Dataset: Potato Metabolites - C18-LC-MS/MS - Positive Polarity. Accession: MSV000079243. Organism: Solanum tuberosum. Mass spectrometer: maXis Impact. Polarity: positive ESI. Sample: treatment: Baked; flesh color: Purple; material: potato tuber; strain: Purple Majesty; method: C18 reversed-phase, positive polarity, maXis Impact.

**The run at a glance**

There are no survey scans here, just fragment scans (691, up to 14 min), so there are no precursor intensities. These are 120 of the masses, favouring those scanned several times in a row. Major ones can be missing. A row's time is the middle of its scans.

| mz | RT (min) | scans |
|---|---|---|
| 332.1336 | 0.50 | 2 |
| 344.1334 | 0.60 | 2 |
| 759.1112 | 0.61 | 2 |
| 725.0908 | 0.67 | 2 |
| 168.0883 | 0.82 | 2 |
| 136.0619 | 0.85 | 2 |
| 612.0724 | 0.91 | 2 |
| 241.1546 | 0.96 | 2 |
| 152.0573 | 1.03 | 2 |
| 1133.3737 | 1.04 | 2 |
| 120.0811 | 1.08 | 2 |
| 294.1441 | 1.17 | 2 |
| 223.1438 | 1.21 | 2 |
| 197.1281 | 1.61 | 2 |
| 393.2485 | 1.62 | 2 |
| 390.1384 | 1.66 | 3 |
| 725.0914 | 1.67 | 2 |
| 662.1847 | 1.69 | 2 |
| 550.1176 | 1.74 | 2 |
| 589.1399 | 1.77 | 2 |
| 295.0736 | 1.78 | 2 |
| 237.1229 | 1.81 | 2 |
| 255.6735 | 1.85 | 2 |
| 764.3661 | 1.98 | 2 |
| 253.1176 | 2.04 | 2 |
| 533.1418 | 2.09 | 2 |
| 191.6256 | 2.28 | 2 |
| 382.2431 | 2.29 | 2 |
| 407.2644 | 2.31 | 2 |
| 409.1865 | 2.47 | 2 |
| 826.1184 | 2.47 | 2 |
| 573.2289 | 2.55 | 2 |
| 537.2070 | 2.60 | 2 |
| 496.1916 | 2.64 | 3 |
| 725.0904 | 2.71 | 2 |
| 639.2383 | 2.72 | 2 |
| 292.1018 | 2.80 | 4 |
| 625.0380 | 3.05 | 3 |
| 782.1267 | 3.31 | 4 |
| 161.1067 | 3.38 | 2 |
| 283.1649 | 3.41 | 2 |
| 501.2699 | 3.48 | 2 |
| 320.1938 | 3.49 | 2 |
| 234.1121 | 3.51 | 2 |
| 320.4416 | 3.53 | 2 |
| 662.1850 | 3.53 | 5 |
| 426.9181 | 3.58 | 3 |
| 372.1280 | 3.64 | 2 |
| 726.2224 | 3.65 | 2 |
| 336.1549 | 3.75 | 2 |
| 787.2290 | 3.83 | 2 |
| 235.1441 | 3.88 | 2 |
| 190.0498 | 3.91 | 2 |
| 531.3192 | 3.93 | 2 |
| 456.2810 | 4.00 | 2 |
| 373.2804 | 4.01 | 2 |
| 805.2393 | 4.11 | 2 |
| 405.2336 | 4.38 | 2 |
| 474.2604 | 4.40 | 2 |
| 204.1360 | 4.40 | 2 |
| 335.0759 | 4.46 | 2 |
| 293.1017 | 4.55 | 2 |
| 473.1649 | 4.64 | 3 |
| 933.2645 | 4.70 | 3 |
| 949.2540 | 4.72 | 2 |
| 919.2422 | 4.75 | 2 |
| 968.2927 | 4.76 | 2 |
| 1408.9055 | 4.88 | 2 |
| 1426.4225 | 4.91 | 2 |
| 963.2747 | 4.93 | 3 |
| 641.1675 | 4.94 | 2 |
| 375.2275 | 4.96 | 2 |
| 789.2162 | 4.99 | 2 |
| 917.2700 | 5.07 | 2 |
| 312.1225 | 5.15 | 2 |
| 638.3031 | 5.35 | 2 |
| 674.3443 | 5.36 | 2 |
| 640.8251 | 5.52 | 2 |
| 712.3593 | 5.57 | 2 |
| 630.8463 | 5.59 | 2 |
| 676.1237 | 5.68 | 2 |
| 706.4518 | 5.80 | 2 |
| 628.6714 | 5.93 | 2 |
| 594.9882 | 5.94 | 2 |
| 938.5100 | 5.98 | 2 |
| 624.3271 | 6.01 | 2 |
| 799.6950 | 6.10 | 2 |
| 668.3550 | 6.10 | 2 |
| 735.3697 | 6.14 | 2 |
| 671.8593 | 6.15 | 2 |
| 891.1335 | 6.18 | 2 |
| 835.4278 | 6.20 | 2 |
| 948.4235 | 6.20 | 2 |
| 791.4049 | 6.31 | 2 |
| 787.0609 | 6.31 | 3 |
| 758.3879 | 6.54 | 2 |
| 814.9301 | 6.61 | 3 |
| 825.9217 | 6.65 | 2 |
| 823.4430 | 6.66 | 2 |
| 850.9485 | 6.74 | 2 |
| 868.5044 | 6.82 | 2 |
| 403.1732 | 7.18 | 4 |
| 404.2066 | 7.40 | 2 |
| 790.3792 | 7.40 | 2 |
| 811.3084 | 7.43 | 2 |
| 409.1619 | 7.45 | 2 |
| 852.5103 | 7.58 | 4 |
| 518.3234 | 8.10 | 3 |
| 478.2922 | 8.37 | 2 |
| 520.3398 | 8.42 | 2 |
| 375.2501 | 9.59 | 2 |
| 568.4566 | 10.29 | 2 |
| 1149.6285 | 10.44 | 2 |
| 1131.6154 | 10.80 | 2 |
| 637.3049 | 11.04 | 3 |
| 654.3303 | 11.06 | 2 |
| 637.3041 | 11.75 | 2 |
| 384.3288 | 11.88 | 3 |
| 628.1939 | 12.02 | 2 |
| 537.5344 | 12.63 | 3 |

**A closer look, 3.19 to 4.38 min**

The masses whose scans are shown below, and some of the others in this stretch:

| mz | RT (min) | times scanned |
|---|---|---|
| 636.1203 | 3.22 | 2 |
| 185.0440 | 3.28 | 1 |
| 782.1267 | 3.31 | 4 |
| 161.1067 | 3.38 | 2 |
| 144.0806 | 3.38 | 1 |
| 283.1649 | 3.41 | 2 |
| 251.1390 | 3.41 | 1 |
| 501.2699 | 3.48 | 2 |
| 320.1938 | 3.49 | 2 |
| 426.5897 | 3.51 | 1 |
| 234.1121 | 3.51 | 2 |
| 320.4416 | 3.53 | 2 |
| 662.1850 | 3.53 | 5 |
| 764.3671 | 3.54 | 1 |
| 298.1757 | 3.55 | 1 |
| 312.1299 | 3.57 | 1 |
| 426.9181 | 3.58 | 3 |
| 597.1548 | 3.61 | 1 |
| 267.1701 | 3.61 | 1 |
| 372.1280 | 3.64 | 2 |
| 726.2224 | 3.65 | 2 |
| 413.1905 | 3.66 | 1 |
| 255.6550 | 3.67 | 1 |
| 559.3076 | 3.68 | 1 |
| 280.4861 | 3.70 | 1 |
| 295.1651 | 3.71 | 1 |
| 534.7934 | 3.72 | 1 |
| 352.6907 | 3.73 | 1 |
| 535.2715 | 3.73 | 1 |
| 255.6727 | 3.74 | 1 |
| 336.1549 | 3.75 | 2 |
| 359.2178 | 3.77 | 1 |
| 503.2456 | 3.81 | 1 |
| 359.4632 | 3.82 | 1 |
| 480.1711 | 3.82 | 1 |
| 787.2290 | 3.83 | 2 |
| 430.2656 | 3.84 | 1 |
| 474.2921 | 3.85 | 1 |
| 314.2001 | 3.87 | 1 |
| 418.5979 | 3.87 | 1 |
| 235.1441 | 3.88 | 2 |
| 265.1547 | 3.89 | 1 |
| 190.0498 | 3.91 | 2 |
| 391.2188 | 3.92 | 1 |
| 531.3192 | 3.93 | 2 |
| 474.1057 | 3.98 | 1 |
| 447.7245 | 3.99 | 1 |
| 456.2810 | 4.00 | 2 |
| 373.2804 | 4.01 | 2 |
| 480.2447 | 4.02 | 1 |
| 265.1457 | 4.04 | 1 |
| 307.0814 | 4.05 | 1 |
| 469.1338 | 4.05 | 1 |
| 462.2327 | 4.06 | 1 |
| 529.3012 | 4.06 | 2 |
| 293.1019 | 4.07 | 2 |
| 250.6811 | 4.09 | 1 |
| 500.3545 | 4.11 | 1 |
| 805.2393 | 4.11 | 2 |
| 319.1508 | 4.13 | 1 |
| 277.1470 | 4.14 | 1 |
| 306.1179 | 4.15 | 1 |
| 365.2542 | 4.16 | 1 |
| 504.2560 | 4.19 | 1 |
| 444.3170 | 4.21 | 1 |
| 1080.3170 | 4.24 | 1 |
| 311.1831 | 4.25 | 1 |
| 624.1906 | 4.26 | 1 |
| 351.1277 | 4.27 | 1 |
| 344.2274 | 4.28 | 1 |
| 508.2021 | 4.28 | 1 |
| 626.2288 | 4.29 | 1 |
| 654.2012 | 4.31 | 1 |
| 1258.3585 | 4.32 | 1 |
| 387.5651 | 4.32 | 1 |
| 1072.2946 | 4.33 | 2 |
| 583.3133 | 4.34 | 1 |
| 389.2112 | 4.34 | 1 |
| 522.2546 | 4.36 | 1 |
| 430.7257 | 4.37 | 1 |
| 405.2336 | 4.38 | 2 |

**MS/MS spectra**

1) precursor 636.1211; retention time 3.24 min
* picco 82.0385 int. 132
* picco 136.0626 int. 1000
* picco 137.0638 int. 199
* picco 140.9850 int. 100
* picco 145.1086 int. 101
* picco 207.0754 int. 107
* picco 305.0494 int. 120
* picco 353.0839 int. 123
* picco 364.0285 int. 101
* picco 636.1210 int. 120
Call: Best ion formula, uncertain: C20H28N7O13P2+. (p = 0.58).
Peaks:
- 636.1210 C20H28N7O13P2+ precursor
- 145.1086 C5H13N4O+
Chance of each structure for C20H27N7O13P2 [M+H]+:
- Cc1cn(C2CC(O)C(COP(=O)(O)OC3CC(n4cnc5c(N)ncnc54)OC3COP(=O)(O)O)O2)c(=O)[nH]c1=O: 39%
- other: 61%

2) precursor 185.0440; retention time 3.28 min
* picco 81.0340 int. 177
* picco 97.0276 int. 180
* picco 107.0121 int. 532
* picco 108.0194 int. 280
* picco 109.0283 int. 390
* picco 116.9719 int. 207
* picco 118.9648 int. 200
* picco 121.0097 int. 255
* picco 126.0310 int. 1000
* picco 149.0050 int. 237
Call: Ion formula C8H9O5+; adduct and structure open. (p = 1.00).
Peaks:
- 109.0283 C6H5O2+ (C2H4O3 lost)
- 97.0276 C5H5O2+ (C3H4O3 lost)
- 81.0340 C5H5O+
Chance of each structure for C8H8O5 [M+H]+:
- 4-O-methylgallic acid, COc1c(O)cc(C(=O)O)cc1O: 36%
- 3-O-methylgallic acid, COc1cc(C(=O)O)cc(O)c1O: 24%
- COC1=CC(O)(C(=O)O)C(=O)C=C1: 3%
- other: 37%

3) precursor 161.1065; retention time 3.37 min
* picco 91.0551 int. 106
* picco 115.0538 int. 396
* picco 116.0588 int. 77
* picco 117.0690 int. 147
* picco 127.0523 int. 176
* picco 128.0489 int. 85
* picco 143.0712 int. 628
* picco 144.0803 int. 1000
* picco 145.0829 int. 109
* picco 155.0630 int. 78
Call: [M+H]+ of C10H12N2, probably Tryptamine, NCCc1c[nH]c2ccccc12. (p = 0.81). Class: Indoles and derivatives.
Peaks:
- 144.0803 C10H10N+ (NH3 lost)
- 117.0690 C9H9+ (CH4N2 lost)
- 115.0538 C9H7+ (CH6N2 lost)
- 91.0551 C7H7+ (C3H6N2 lost)
Chance of each structure for C10H12N2 [M+H]+:
- Tryptamine, NCCc1c[nH]c2ccccc12: 81%
- other: 19%

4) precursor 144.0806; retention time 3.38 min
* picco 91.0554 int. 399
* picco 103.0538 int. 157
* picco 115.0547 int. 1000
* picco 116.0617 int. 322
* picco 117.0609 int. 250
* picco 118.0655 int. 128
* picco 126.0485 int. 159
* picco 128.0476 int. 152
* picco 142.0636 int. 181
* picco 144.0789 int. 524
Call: Appears at about the same time as scan 3, and the two masses fit one molecule, C10H12N2, as [M+H]+ there and [M+H-NH3]+ here. Going by this scan only: Candidate ion formulas, none certain: C10H10N+, score 0.95. Assuming C10H10N+: fragments: 118.0655 C8H8N+, 115.0547 C9H7+, 103.0538 C8H7+, 91.0554 C7H7+.

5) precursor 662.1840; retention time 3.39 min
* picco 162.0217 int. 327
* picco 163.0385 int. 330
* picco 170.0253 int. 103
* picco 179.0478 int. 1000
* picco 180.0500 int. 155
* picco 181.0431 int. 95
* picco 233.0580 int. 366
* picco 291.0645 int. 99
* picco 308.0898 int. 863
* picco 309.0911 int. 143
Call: Ion C26H36N3O15S+, likely [M+H]+ of C26H35N3O15S; structure open. (p = 0.88). Class: Carboxylic acids and derivatives.
Peaks:
- 181.0431 C8H9N2OS+
- 163.0385 C9H7O3+
- 162.0217 C5H8NO3S+

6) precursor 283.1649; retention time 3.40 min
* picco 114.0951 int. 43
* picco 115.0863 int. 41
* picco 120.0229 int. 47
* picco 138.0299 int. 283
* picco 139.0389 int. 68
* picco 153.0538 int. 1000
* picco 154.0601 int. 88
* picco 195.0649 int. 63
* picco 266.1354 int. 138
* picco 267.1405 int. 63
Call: Ion C14H23N2O4+, likely [M+H]+ of C14H22N2O4; structure open. A better scan would help confirm this. (p = 0.88).
Peaks:
- 195.0649 C10H11O4+ (C4H12N2 lost)
- 153.0538 C8H9O3+
- 139.0389 C7H7O3+
- 115.0863 C5H11N2O+

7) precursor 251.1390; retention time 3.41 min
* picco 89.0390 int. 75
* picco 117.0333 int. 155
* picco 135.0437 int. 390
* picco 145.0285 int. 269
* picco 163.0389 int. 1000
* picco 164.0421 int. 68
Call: Ion formula C13H19N2O3+; adduct and structure open. (p = 1.00). Class: Cinnamic acids and derivatives.
Peaks:
- 163.0389 C9H7O3+ (C4H12N2 lost)
- 135.0437 C8H7O2+
- 117.0333 C8H5O+
- 89.0390 C7H5+

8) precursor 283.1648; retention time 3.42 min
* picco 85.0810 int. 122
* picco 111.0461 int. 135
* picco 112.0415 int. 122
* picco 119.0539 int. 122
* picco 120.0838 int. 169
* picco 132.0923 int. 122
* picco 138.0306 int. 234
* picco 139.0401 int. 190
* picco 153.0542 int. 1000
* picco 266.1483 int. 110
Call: Ion C14H23N2O4+, likely [M+H]+ of C14H22N2O4; structure open. A better scan would help confirm this. (p = 0.88).
Peaks:
- 153.0542 C8H9O3+
- 139.0401 C7H7O3+

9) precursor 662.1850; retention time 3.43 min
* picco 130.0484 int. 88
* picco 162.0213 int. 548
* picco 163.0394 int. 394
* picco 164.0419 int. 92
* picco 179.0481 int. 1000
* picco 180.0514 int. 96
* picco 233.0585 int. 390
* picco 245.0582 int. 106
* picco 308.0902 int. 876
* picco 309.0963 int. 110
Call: Ion C26H36N3O15S+, likely [M+H]+ of C26H35N3O15S; structure open. (p = 0.88). Class: Carboxylic acids and derivatives.
Peaks:
- 163.0394 C9H7O3+
- 162.0213 C5H8NO3S+

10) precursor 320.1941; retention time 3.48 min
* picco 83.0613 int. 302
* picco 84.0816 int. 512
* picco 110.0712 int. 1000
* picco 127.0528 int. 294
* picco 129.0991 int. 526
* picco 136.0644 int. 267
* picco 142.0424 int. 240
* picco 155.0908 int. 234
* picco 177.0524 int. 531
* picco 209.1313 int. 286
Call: By mass alone: 84.0816 C5H10N+, 83.0613 C4H7N2+.

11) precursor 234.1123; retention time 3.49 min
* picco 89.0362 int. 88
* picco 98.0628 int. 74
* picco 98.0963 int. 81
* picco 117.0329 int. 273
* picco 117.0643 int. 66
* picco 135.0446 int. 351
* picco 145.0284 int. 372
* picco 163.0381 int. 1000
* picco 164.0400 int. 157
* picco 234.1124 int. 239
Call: Ion formula C13H16NO3+; adduct and structure open. (p = 1.00). Class: Cinnamic acids and derivatives.
Peaks:
- 234.1124 C13H16NO3+ precursor
- 163.0381 C9H7O3+ (C4H9N lost)
- 145.0284 C9H5O2+ (C4H11NO lost)
- 135.0446 C8H7O2+ (C5H9NO lost)
- 117.0329 C8H5O+
- 98.0963 C6H12N+

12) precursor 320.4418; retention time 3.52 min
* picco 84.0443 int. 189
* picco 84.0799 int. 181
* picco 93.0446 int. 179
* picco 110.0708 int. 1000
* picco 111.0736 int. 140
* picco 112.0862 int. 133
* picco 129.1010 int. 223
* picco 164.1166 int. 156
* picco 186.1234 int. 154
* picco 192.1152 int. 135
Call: By mass alone: 84.0799 C5H10N+, 84.0443 C4H6NO+.

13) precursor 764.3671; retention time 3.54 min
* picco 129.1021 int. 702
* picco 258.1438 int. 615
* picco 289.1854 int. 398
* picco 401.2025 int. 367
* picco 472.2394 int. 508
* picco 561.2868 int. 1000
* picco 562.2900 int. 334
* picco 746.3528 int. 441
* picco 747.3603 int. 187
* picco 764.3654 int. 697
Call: Ion C31H54N7O15+, likely [M+H]+ of C31H53N7O15; structure open. (p = 1.00). Class: Polypeptides.
Peaks:
- 764.3654 C31H54N7O15+ precursor
- 746.3528 C31H52N7O14+ (H2O lost)
Chance of each structure for C31H53N7O15 [M+H]+:
- CC(=O)NC1C(O)OC(CO)C(O)C1OC(C)C(=O)NC(C)C(=O)NC(CCC(=O)NC(CCCCN)C(=O)NC(C)C(=O)NC(C)C(=O)O)C(=O)O: 52%
- other: 48%

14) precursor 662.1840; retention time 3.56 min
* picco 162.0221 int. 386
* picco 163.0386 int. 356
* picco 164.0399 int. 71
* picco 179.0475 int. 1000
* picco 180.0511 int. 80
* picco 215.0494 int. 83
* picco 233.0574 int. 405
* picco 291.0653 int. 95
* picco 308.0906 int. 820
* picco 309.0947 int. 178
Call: Ion formula C26H36N3O15S+; adduct and structure open. (p = 0.92). Class: Carboxylic acids and derivatives.
Peaks:
- 163.0386 C9H7O3+
- 162.0221 C5H8NO3S+

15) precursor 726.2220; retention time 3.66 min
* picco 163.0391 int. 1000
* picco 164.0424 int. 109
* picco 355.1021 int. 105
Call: Ion C32H40NO18+, likely [M+NH4]+ of C32H36O18; structure open. (p = 0.94). Class: Organooxygen compounds.
Peaks:
- 355.1021 C16H19O9+
- 163.0391 C9H7O3+

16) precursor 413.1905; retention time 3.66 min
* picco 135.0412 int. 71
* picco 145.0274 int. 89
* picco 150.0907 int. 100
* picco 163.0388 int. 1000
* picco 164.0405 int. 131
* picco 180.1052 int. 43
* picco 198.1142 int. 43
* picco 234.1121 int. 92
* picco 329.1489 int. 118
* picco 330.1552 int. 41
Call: Ion C19H29N2O8+, likely [M+H]+ of C19H28N2O8; structure open. (p = 0.93). Class: Cinnamic acids and derivatives.
Peaks:
- 329.1489 C18H21N2O4+
- 234.1121 C13H16NO3+
- 163.0388 C9H7O3+
- 150.0907 C9H12NO+
- 145.0274 C9H5O2+
- 135.0412 C3H7N2O4+
Chance of each structure for C19H28N2O8 [M+H]+:
- O=C(C=Cc1ccc(O)c(O)c1)NCCCCNCC(=O)C(O)C(O)C(O)CO (in silico): 18%
- other: 82%

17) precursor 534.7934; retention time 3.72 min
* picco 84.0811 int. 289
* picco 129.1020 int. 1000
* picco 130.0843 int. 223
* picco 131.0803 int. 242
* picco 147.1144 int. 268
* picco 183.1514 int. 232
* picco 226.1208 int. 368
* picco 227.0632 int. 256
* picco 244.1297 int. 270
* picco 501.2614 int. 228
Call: By mass alone: 131.0803 C5H11N2O2+, 84.0811 C5H10N+.

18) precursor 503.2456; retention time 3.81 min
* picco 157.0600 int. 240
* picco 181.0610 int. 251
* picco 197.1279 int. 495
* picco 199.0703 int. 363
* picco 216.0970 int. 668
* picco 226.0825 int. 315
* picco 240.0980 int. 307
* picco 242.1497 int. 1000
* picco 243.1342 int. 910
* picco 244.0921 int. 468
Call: Ion C20H35N6O9+, likely [M+H]+ of C20H34N6O9; structure open. (p = 0.96). Class: Polypeptides.
Peaks:
- 244.0921 C9H14N3O5+
- 242.1497 C11H20N3O3+
- 240.0980 C10H14N3O4+
- 226.0825 C9H12N3O4+
- 216.0970 C8H14N3O4+
- 199.0703 C8H11N2O4+
- 197.1279 C10H17N2O2+
- 181.0610 C8H9N2O3+
- 157.0600 C6H9N2O3+

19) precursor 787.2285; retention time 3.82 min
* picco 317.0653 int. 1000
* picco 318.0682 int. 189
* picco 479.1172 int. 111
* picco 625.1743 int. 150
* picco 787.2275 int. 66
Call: Ion formula C34H43O21+; adduct and structure open. (p = 1.00). Class: Flavonoids.
Peaks:
- 787.2275 C34H43O21+ precursor
- 625.1743 C28H33O16+
- 479.1172 C22H23O12+
- 317.0653 C16H13O7+
Chance of each structure:
- COc1cc(-c2oc3cc(OC4OC(COC5OC(C)C(O)C(O)C5O)C(O)C(O)C4O)cc(O)c3c(=O)c2OC2OC(CO)C(O)C(O)C2O)ccc1O as [M+H]+: 12%
- COc1cc(-c2oc3cc(OC4OC(CO)C(O)C(O)C4O)cc(O)c3c(=O)c2OC2OC(COC3OC(C)C(O)C(O)C3O)C(O)C(O)C2O)ccc1O as [M+H]+: 8%
- COc1ccc(-c2oc3cc(OC4OC(CO)C(O)C(O)C4O)cc(O)c3c(=O)c2OC2OC(COC3OC(C)C(O)C(O)C3O)C(O)C(O)C2O)cc1O as [M+H]+: 7%
- COc1cc(-c2[o+]c3cc(O)cc(OC4OC(CO)C(O)C(O)C4O)c3cc2OC2OC(COC3OC(C)C(O)C(O)C3O)C(O)C(O)C2O)cc(O)c1O as [M]+: 7%
- other: 66%

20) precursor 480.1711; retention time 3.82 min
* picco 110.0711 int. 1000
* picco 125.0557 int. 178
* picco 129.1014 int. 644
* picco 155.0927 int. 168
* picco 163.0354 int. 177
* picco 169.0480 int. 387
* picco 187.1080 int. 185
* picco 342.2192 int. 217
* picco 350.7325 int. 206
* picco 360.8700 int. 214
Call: Best ion formula, uncertain: C19H30NO13+. A better scan would help confirm this. Some main peaks are unassigned, so the spectrum may be mixed.

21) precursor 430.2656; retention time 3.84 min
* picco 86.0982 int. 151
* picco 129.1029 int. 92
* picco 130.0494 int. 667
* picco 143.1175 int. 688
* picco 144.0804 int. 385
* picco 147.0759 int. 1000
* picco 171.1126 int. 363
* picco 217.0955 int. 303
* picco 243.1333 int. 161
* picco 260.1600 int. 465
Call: Ion C19H36N5O6+, likely [M+H]+ of C19H35N5O6; structure open. (p = 0.95).
Peaks:
- 260.1600 C11H22N3O4+
- 243.1333 C11H19N2O4+
- 171.1126 C8H15N2O2+
- 147.0759 C5H11N2O3+
- 144.0804 C10H10N+
- 143.1175 C7H15N2O+
- 130.0494 C5H8NO3+

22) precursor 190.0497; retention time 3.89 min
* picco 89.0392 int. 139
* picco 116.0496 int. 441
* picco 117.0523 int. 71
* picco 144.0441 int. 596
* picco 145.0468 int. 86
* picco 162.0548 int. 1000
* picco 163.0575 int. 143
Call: [M+H]+ of C10H7NO3. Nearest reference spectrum Kynurenic acid, n1c(C(=O)O)cc(O)c2ccccc12; the fit is partial, so an isomer is as likely. Ambiguous: 1-oxo-1,2-dihydroisoquinoline-3-carboxylic acid (O=C(O)c1cc2ccccc2c(=O)[nH]1) fits too. Compound class: Quinolines and derivatives.
Peaks:
- 162.0548 C9H8NO2+ (CO lost)
- 144.0441 C9H6NO+ (CH2O2 lost)
- 116.0496 C8H6N+ (C2H2O3 lost)
- 89.0392 C7H5+

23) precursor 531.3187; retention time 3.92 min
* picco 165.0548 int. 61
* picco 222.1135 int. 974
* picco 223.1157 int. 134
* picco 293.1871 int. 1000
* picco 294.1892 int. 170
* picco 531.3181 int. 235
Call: Ion formula C28H43N4O6+; adduct and structure open. (p = 1.00). Class: Phenols.
Peaks:
- 531.3181 C28H43N4O6+ precursor
- 293.1871 C16H25N2O3+
- 222.1135 C12H16NO3+
- 165.0548 C9H9O3+

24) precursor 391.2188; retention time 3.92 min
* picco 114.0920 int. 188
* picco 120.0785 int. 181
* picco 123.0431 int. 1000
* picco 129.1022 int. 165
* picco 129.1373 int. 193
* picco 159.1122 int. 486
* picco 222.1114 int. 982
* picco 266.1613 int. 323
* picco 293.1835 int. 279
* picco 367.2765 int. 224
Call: By mass alone: 129.1373 C7H17N2+, 114.0920 C6H12NO+.

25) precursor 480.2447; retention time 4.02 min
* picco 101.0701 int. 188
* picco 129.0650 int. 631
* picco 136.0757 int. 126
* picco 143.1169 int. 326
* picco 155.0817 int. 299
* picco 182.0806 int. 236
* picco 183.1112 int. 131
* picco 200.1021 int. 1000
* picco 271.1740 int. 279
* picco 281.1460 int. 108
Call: Ion C22H34N5O7+, likely [M+H]+ of C22H33N5O7; structure open. (p = 0.94). Class: Polypeptides.
Peaks:
- 281.1460 C9H21N4O6+
- 271.1740 C12H23N4O3+
- 200.1021 C8H14N3O3+
- 182.0806 C9H12NO3+
- 155.0817 C7H11N2O2+
- 143.1169 C7H15N2O+
- 136.0757 C8H10NO+
- 129.0650 C5H9N2O2+
- 101.0701 C4H9N2O+
Chance of each structure for C22H33N5O7 [M+H]+:
- CC(N)C(=O)NCC(=O)NC(C)C(=O)NC(C(=O)NC(Cc1ccc(O)cc1)C(=O)O)C(C)C (in silico): 13%
- CC(NC(=O)C(N)CCC(N)=O)C(=O)NC(C(=O)NC(Cc1ccc(O)cc1)C(=O)O)C(C)C (in silico): 4%
- other: 83%

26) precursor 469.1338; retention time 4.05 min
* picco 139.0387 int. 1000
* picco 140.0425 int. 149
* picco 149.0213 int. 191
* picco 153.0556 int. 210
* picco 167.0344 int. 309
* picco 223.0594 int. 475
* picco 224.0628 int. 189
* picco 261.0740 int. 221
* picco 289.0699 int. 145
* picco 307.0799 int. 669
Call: Ion C21H25O12+, likely [M+H]+ of C21H24O12; structure open. (p = 0.97).
Peaks:
- 307.0799 C15H15O7+
- 289.0699 C15H13O6+
- 261.0740 C14H13O5+
- 223.0594 C11H11O5+
- 167.0344 C8H7O4+
- 153.0556 C8H9O3+
- 139.0387 C7H7O3+

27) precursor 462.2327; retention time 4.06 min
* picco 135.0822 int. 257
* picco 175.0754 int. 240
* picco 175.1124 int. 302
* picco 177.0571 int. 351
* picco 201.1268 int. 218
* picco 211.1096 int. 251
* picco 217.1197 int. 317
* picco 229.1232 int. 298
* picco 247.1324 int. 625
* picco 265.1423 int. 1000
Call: Ion formula C21H36NO10+; adduct and structure open. (p = 0.96).
Peaks:
- 265.1423 C15H21O4+
- 247.1324 C15H19O3+
- 229.1232 C15H17O2+
- 201.1268 C14H17O+
- 175.1124 C12H15O+
- 175.0754 C11H11O2+

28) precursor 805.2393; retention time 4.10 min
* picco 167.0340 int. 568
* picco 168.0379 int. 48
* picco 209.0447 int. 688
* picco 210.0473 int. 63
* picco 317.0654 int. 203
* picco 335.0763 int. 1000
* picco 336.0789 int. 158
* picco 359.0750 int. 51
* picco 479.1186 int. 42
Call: Ion C34H45O22+, likely [M+H]+ of C34H44O22; structure open. (p = 0.99). Class: Flavonoids.
Peaks:
- 479.1186 C22H23O12+
- 359.0750 C18H15O8+
- 335.0763 C16H15O8+
- 317.0654 C16H13O7+
- 209.0447 C10H9O5+
- 167.0340 C8H7O4+

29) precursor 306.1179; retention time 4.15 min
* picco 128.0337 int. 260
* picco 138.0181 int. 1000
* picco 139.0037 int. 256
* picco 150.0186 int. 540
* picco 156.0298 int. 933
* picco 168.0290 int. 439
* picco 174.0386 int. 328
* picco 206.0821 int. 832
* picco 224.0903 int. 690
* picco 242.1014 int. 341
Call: Ion formula C12H20NO8+; adduct and structure open. (p = 0.99). Class: Carboxylic acids and derivatives.
Peaks:
- 242.1014 C11H16NO5+ (CH2O2 + H2O lost)
- 224.0903 C11H14NO4+
- 206.0821 C11H12NO3+
- 174.0386 C6H8NO5+
- 168.0290 C7H6NO4+
- 156.0298 C6H6NO4+
- 150.0186 C7H4NO3+
- 138.0181 C6H4NO3+
- 128.0337 C5H6NO3+

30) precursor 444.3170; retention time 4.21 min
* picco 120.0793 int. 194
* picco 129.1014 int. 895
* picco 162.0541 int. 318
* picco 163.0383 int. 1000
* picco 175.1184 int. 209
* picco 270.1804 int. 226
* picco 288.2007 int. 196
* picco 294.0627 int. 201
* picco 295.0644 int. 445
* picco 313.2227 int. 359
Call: Ion C21H42N5O5+, likely [M+H]+ of C21H41N5O5; structure open. (p = 0.90). Class: Polypeptides. A better scan would help confirm this.
Peaks:
- 313.2227 C15H29N4O3+
- 288.2007 C12H26N5O3+
- 270.1804 C13H24N3O3+
- 175.1184 C6H15N4O2+
- 163.0383 C9H7O3+
- 162.0541 C9H8NO2+

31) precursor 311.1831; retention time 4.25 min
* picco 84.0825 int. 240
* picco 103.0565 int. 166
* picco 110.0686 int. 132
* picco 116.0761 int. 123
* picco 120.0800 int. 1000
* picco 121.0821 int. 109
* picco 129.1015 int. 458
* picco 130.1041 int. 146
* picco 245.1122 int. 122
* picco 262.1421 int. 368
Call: Unassigned.

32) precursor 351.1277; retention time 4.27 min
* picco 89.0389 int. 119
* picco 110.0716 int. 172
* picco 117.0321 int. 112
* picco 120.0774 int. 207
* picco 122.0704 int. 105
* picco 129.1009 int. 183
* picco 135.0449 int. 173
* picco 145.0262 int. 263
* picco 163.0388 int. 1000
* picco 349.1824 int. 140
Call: By mass alone: 89.0389 C7H5+.

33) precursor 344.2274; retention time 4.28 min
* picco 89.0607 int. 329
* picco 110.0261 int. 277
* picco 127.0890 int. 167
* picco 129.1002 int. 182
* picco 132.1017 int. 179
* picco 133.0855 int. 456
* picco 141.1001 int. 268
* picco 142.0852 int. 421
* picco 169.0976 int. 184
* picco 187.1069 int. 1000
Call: Best ion formula, uncertain: C14H34NO8+. This spectrum alone may not be enough to confirm it.

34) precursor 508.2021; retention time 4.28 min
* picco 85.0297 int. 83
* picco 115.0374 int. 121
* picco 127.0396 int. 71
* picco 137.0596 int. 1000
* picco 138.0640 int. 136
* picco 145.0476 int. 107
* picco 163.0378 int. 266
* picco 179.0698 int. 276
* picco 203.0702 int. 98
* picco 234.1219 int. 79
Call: Ion C21H34NO13+, likely [M+NH4]+ of C21H30O13; structure open. (p = 0.99).
Peaks:
- 203.0702 C12H11O3+
- 179.0698 C10H11O3+
- 163.0378 C9H7O3+
- 137.0596 C8H9O2+
- 127.0396 C6H7O3+

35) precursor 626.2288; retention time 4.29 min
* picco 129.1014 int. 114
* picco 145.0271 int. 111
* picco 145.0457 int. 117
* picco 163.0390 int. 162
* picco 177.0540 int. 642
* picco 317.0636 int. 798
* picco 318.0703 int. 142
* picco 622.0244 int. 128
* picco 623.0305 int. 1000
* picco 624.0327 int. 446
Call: Ion formula C25H40NO17+; adduct and structure open. A better scan would help confirm this.

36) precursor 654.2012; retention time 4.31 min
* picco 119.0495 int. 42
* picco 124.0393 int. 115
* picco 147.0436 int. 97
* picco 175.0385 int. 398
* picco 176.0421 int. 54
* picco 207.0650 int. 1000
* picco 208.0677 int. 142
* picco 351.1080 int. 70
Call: Best ion formula, uncertain: C29H36NO16+. (p = 0.69).
Peaks:
- 351.1080 C17H19O8+
- 207.0650 C11H11O4+
- 175.0385 C10H7O3+
- 147.0436 C9H7O2+
- 124.0393 C6H6NO2+
- 119.0495 C8H7O+

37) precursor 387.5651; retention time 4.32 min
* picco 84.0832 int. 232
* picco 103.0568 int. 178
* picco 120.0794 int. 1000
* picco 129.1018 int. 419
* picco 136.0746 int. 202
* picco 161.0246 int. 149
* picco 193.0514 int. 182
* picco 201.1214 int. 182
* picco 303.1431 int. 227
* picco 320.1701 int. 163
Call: Unassigned.

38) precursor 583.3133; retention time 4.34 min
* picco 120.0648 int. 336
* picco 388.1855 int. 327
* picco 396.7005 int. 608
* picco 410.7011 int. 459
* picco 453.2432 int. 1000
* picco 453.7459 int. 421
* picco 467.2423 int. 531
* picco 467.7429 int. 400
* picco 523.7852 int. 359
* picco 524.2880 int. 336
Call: By mass alone: 120.0648 C4H10NO3+.

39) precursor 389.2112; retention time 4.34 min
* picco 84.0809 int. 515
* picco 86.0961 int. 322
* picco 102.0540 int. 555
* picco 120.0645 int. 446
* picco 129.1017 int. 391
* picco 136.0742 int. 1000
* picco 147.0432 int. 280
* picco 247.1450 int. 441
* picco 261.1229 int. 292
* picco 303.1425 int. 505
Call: By mass alone: 120.0645 C4H10NO3+, 102.0540 C4H8NO2+, 86.0961 C5H12N+, 84.0809 C5H10N+.

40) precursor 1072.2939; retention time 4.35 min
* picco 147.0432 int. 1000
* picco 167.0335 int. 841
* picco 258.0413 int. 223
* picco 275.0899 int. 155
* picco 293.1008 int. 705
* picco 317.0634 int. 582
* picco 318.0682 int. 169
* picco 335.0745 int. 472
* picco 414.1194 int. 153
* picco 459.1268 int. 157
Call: Unknown.

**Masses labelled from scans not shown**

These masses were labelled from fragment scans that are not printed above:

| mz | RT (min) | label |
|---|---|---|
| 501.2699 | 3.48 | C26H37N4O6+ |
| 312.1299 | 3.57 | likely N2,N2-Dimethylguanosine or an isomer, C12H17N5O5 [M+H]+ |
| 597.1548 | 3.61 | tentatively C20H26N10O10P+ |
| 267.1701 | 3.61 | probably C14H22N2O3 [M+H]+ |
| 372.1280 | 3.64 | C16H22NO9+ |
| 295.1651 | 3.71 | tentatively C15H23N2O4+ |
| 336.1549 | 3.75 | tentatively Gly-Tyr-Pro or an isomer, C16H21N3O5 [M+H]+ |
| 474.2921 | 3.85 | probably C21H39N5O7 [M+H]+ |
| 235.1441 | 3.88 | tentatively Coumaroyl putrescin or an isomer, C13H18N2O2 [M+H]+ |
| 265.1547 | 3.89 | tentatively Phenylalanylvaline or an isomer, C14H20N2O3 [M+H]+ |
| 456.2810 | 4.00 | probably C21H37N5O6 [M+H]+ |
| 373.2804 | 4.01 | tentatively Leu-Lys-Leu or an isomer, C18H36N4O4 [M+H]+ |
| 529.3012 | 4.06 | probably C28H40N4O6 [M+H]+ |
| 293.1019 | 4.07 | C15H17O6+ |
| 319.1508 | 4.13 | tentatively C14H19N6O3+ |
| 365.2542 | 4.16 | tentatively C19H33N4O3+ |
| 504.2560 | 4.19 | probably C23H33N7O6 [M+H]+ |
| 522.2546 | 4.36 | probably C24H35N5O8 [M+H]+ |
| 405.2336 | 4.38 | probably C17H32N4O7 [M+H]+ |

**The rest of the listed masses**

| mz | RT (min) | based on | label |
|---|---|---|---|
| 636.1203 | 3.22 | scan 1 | tentatively C20H28N7O13P2+ |
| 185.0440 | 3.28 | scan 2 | C8H9O5+ |
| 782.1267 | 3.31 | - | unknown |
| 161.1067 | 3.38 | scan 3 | likely Tryptamine, C10H12N2 [M+H]+ |
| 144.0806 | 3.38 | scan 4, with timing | probably [M+H-NH3]+ of the molecule that gives 161.1067 (likely Tryptamine) |
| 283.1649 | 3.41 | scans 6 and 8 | probably C14H22N2O4 [M+H]+ |
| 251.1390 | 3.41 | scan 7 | C13H19N2O3+ |
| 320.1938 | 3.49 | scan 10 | unknown |
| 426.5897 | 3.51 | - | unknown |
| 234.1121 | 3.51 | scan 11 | C13H16NO3+ |
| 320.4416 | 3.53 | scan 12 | unknown |
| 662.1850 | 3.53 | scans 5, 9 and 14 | probably C26H35N3O15S [M+H]+ |
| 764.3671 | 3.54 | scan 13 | probably C31H53N7O15 [M+H]+ |
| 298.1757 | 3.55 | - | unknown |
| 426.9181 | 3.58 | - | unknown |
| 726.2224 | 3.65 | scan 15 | probably C32H36O18 [M+NH4]+ |
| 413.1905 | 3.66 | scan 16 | probably C19H28N2O8 [M+H]+ |
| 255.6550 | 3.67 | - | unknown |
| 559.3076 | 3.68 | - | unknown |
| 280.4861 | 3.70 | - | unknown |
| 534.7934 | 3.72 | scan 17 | unknown |
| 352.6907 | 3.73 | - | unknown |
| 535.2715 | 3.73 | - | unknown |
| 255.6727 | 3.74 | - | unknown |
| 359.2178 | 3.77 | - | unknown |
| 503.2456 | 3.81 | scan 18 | probably C20H34N6O9 [M+H]+ |
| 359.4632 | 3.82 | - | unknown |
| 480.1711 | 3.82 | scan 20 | tentatively C19H30NO13+ (the spectrum may be mixed) |
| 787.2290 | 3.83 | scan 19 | C34H43O21+ |
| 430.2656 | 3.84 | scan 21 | probably C19H35N5O6 [M+H]+ |
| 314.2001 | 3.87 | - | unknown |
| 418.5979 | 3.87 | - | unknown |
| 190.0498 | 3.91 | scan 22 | tentatively Kynurenic acid or an isomer, C10H7NO3 [M+H]+ |
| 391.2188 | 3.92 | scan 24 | unknown |
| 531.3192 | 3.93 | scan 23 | C28H43N4O6+ |
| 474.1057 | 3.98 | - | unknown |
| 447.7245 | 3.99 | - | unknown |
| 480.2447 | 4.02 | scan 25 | probably C22H33N5O7 [M+H]+ |
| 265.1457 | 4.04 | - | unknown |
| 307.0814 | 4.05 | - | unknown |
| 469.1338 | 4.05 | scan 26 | probably C21H24O12 [M+H]+ |
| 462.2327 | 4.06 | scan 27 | C21H36NO10+ |
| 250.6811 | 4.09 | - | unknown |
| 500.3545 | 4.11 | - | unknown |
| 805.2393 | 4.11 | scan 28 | probably C34H44O22 [M+H]+ |
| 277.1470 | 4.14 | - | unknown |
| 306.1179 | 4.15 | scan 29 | C12H20NO8+ |
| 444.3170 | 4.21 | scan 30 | probably C21H41N5O5 [M+H]+ |
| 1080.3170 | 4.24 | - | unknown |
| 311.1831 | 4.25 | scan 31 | unknown |
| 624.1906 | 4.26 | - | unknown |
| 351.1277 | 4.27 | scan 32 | unknown |
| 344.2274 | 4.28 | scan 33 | tentatively C14H34NO8+ |
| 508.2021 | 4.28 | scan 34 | probably C21H30O13 [M+NH4]+ |
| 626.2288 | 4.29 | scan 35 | probably C25H40NO17+ |
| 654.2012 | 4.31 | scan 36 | tentatively C29H36NO16+ |
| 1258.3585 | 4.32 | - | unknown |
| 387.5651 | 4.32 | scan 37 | unknown |
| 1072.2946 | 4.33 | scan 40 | unknown |
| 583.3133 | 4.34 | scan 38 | unknown |
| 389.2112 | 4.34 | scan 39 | unknown |
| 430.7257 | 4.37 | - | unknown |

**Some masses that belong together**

- At 3.38 min, 2 masses probably come from one molecule, likely Tryptamine (C10H12N2): 161.1067 [M+H]+ and 144.0806 [M+H-NH3]+.